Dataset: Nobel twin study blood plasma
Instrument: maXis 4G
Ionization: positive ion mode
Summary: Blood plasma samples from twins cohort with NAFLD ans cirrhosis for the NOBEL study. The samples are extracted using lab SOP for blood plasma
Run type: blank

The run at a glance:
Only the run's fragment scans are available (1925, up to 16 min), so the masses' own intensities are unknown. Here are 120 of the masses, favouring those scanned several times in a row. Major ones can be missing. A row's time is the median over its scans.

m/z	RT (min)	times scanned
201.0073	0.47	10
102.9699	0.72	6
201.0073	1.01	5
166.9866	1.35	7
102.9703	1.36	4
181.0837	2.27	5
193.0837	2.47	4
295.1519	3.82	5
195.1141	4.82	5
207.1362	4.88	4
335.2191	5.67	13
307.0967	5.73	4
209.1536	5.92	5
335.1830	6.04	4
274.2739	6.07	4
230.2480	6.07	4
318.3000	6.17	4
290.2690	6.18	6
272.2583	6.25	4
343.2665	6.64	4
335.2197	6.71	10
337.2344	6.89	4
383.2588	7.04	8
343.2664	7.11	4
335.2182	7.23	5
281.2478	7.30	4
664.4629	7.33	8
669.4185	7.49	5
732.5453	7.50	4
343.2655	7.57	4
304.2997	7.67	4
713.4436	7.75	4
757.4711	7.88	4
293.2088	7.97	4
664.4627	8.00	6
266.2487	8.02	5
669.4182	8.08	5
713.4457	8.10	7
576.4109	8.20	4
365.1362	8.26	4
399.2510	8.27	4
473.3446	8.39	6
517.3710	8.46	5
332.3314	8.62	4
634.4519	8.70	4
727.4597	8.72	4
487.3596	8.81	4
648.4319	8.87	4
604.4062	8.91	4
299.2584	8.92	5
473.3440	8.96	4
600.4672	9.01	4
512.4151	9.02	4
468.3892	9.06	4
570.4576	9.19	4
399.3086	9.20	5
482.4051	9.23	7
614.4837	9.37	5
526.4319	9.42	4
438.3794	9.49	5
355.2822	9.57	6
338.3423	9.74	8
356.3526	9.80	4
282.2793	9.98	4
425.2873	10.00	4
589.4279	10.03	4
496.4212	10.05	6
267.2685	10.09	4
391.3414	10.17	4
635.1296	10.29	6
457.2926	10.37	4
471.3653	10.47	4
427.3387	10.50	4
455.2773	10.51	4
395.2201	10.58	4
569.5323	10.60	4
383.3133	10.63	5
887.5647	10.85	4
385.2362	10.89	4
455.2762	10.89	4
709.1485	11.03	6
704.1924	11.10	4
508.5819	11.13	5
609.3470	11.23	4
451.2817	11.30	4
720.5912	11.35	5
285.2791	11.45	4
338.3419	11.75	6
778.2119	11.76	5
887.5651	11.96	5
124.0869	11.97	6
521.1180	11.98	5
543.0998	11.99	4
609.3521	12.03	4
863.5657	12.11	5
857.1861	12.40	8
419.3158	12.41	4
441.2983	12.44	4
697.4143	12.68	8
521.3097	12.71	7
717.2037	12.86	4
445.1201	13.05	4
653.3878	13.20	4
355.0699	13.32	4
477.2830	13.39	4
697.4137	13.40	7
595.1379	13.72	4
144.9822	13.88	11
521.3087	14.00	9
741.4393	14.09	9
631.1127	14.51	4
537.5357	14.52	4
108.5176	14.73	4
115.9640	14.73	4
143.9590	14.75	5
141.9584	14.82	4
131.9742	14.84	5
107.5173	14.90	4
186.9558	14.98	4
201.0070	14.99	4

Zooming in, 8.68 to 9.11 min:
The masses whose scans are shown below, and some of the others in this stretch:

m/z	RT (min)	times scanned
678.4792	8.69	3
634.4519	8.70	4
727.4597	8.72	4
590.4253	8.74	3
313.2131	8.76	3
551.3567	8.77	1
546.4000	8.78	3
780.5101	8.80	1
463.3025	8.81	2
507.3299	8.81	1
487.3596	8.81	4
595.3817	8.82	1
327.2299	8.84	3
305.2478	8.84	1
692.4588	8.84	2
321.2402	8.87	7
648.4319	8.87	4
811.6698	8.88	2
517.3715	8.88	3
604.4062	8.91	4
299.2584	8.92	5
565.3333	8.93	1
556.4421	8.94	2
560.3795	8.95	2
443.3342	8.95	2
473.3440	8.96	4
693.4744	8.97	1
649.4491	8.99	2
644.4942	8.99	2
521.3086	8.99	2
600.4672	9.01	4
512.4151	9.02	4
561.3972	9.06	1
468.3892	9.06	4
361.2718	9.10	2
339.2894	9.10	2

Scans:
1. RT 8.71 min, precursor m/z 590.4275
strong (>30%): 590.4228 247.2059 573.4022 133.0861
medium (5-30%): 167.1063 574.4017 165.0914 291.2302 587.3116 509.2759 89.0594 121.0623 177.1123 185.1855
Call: Ion formula probably C31H60NO9+.

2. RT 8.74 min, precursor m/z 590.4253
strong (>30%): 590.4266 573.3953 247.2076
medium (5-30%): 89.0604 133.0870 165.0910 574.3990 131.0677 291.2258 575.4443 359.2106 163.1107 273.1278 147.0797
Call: Ion formula probably C31H60NO9+.

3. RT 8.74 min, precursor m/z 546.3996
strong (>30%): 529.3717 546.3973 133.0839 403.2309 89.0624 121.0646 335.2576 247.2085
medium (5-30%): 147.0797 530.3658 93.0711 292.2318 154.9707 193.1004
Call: Ion formula probably C29H56NO8+.

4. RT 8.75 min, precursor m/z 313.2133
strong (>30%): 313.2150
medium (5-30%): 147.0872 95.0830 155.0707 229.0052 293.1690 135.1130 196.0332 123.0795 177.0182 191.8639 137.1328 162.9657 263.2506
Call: Ion formula C19H30NaO2+; adduct and structure open. This ion alone may not settle the call.

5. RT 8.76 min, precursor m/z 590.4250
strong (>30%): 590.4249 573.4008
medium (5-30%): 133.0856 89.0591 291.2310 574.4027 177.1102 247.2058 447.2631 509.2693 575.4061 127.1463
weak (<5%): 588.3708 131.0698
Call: Tentatively CCCCCCCCCc1ccc(OCCOCCOCCOCCOCCOCCOCCOCCO)cc1 (C31H56O9, [M+NH4]+).
Candidates for C31H56O9 [M+NH4]+, with the chance of each: CCCCCCCCCc1ccc(OCCOCCOCCOCCOCCOCCOCCOCCO)cc1 69% | other 31%
Peak assignments: m/z 590.4249 C31H60NO9+ (precursor) | m/z 573.4008 C31H57O9+ (loss of NH3) | m/z 291.2310 C19H31O2+ | m/z 247.2058 C17H27O+ | m/z 131.0698 C6H11O3+

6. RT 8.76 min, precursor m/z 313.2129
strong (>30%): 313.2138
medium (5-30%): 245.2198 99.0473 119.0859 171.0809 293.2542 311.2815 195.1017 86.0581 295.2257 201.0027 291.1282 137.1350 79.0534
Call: Ion formula C19H30NaO2+; adduct and structure open. This ion alone may not settle the call.

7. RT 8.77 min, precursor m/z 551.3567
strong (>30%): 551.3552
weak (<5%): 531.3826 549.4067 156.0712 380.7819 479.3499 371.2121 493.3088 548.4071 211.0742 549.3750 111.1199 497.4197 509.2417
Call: Ion formula probably C29H52NaO8+. This ion alone may not settle the call.

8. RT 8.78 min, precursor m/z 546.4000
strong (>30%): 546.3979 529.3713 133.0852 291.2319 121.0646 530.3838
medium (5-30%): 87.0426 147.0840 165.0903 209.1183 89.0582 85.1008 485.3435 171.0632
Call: Ion C29H56NO8+, likely [M+NH4]+ of C29H52O8; structure open.
Candidates for C29H52O8 [M+NH4]+, with the chance of each: CCCCCCCCCc1ccc(OCCOCCOCCOCCOCCOCCOCCO)cc1 38% | CC(C)CCCCCCc1ccc(OCCOCCOCCOCCOCCOCCOCCO)cc1 3% | other 59%
Peak assignments: m/z 546.3979 C29H56NO8+ (precursor) | m/z 529.3713 C29H53O8+ (loss of NH3) | m/z 291.2319 C19H31O2+ | m/z 209.1183 C12H17O3+ | m/z 165.0903 C10H13O2+ | m/z 121.0646 C8H9O+ | m/z 85.1008 C6H13+

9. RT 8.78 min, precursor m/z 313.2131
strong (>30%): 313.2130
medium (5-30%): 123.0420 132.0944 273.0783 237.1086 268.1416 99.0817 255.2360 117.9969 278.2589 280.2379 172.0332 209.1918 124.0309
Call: Ion formula C19H30NaO2+; adduct and structure open. This ion alone may not settle the call.

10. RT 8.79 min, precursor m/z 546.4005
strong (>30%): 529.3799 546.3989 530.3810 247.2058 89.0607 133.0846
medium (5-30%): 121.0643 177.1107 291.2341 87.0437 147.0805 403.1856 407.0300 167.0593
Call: Ion C29H56NO8+, likely [M+NH4]+ of C29H52O8; structure open.

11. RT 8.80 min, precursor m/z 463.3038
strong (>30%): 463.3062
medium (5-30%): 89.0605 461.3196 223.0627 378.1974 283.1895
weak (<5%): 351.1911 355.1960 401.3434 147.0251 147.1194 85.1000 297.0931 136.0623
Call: Fragments with one fitting formula: 89.0605 C4H9O2+. Often a marker: 89.0605 (polyethylene glycol unit); isomers are possible. No formula scored well. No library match.

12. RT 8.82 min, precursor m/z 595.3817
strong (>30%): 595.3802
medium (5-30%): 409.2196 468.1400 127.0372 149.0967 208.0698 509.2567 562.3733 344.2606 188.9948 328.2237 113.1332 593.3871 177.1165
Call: Comes out with scan 5, and the two masses fit one molecule, C31H56O9, as [M+NH4]+ there and [M+Na]+ here. That would make the ion C31H56NaO9+.

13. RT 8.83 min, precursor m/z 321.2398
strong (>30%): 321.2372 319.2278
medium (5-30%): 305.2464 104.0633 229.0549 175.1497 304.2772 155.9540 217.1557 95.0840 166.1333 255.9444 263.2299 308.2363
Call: Fragments with one fitting formula: 166.1333 C9H16N3+. No formula scored well. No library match.

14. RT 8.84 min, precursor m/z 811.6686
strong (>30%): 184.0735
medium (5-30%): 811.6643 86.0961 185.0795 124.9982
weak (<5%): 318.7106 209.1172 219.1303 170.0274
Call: Fragments are those of a sphingomyelin. Mass fits SM 42:3;O2, C47H91N2O6P, as [M+H]+.
Peak assignments: m/z 811.6643 C47H92N2O6P+ (precursor) | m/z 184.0735 C5H15NO4P+ | m/z 124.9982 C4HN2O3+ | m/z 86.0961 C5H12N+

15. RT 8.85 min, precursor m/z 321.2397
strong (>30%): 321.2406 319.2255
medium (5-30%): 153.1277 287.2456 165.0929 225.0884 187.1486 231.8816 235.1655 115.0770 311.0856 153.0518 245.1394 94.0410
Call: Ion formula C18H34NaO3+; adduct and structure open. This ion alone may not settle the call.

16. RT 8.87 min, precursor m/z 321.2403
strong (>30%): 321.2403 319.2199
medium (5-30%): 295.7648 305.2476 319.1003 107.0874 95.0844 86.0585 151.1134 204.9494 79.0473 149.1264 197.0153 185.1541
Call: Ion formula C18H34NaO3+; adduct and structure open. This ion alone may not settle the call. Much of the strong signal is not assigned to this ion.

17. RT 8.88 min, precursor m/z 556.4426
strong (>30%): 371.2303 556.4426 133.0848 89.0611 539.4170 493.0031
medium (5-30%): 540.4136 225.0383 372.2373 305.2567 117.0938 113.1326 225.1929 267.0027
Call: Ion C28H62NO9+, likely [M+NH4]+ of C28H58O9; structure open.

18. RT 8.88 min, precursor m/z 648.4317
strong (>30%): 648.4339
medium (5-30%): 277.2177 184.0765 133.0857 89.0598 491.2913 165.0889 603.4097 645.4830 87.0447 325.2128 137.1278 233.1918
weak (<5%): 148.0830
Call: Precursor loses CH3NO to 603.4097. Fragments with one fitting formula: 89.0598 C4H9O2+, 87.0447 C4H7O2+. Often a marker: 89.0598 (polyethylene glycol unit); isomers are possible. No formula scored well. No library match.

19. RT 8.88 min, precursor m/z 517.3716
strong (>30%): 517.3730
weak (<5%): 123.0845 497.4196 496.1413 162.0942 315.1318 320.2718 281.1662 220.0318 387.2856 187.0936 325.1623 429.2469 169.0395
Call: Ion formula probably C26H54NaO8+. This ion alone may not settle the call.

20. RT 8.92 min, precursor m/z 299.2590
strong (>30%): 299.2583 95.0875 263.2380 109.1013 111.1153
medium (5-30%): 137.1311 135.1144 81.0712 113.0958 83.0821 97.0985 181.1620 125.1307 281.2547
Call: Ion formula C18H35O3+; adduct and structure open.

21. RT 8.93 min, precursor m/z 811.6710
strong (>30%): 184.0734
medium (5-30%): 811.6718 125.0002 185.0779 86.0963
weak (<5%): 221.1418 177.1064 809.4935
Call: Lipid: SM 42:3;O2 (C47H91N2O6P, [M+H]+). Sum composition; the individual chains are not resolved.
Peak assignments: m/z 811.6718 C47H92N2O6P+ (precursor) | m/z 184.0734 C5H15NO4P+ | m/z 125.0002 C2H6O4P+ | m/z 86.0963 C5H12N+

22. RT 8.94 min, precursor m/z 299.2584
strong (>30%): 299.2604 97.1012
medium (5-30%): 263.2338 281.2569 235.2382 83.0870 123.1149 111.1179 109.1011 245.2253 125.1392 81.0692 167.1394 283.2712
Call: Fragments with one fitting formula: 109.1011 C8H13+, 97.1012 C7H13+, 81.0692 C6H9+. No formula scored well. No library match.

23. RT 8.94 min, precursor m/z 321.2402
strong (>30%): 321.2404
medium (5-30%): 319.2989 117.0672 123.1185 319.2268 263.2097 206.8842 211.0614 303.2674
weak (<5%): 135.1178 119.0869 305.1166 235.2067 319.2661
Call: Ion formula C18H34NaO3+; adduct and structure open. This ion alone may not settle the call.

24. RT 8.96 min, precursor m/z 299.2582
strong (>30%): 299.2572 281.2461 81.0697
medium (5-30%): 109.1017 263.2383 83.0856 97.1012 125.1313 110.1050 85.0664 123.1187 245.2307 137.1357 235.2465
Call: Ion formula C18H35O3+; adduct and structure open.

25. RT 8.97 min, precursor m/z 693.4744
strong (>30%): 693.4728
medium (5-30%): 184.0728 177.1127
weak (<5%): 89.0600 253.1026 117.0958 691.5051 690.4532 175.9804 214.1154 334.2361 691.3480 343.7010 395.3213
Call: Fragments with one fitting formula: 89.0600 C4H9O2+. Often a marker: 89.0600 (polyethylene glycol unit); isomers are possible. No formula scored well. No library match.

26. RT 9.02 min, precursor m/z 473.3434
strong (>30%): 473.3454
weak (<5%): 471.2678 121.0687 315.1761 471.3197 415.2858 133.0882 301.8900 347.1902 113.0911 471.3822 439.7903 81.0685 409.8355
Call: Ion formula probably C24H50NaO7+. This ion alone may not settle the call.

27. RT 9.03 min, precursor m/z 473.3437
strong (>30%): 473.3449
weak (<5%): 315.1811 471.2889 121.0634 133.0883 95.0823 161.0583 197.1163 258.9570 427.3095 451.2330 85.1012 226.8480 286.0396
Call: Ion formula C24H50NaO7+; adduct and structure open. This ion alone may not settle the call.

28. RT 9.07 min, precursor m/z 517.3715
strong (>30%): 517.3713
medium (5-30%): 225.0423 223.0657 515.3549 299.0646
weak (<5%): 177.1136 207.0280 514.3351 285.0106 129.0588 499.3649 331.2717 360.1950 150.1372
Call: Ion formula C26H54NaO8+; adduct and structure open. This ion alone may not settle the call.

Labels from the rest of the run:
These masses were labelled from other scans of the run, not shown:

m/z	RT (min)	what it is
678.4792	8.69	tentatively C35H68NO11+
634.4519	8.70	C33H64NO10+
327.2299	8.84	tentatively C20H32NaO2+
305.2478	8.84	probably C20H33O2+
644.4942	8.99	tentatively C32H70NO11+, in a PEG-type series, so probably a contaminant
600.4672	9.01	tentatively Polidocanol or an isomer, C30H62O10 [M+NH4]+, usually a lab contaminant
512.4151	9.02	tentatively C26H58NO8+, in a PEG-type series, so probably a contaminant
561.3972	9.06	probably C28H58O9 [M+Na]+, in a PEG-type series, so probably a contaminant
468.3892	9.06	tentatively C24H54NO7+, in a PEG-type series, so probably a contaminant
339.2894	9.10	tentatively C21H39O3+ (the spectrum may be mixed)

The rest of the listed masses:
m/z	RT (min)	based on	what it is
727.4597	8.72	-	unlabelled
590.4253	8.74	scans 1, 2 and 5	tentatively CCCCCCCCCc1ccc(OCCOCCOCCOCCOCCOCCOCCOCCO)cc1, C31H56O9 [M+NH4]+, usually a lab contaminant
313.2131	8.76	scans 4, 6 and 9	probably C19H30NaO2+
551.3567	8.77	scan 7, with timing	probably [M+Na]+ of the molecule that gives 546.4000 (C29H52O8)
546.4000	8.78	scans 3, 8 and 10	probably C29H52O8 [M+NH4]+
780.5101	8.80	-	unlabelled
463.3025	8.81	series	probably a PEG-type polymer or detergent, in a series with steps of C2H4O
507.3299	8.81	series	probably a PEG-type polymer or detergent, in a series with steps of C2H4O
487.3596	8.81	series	probably a PEG-type polymer or detergent, in a series with steps of C2H4O
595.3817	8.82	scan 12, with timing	probably [M+Na]+ of the molecule that gives 590.4253 (tentatively CCCCCCCCCc1ccc(OCCOCCOCCOCCOCCOCCOCCOCCO)cc1), usually a lab contaminant
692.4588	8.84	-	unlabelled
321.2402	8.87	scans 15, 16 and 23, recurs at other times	probably C18H34NaO3+ (perhaps background, or a peak's tail)
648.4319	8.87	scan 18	unlabelled
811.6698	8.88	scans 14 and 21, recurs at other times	SM 42:3;O2, C47H91N2O6P [M+H]+ (perhaps background, or a peak's tail)
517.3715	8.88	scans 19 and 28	tentatively C26H54NaO8+, in a PEG-type series, so probably a contaminant
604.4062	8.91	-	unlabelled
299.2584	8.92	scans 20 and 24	probably C18H35O3+
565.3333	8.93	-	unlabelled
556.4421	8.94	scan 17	probably C28H58O9 [M+NH4]+, in a PEG-type series, so probably a contaminant
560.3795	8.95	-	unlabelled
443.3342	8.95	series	probably a PEG-type polymer or detergent, in a series with steps of C2H4O
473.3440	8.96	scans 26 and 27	tentatively C24H50NaO7+, in a PEG-type series, so probably a contaminant
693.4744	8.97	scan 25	unlabelled
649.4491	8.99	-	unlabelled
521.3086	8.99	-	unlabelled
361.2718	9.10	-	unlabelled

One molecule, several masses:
- At 8.74 min, 2 masses probably come from one molecule, tentatively CCCCCCCCCc1ccc(OCCOCCOCCOCCOCCOCCOCCOCCO)cc1 (C31H56O9), usually a lab contaminant: 590.4253 [M+NH4]+ and 595.3817 [M+Na]+.
- At 8.78 min, 2 masses probably come from one molecule, C29H52O8: 546.4000 [M+NH4]+ and 551.3567 [M+Na]+.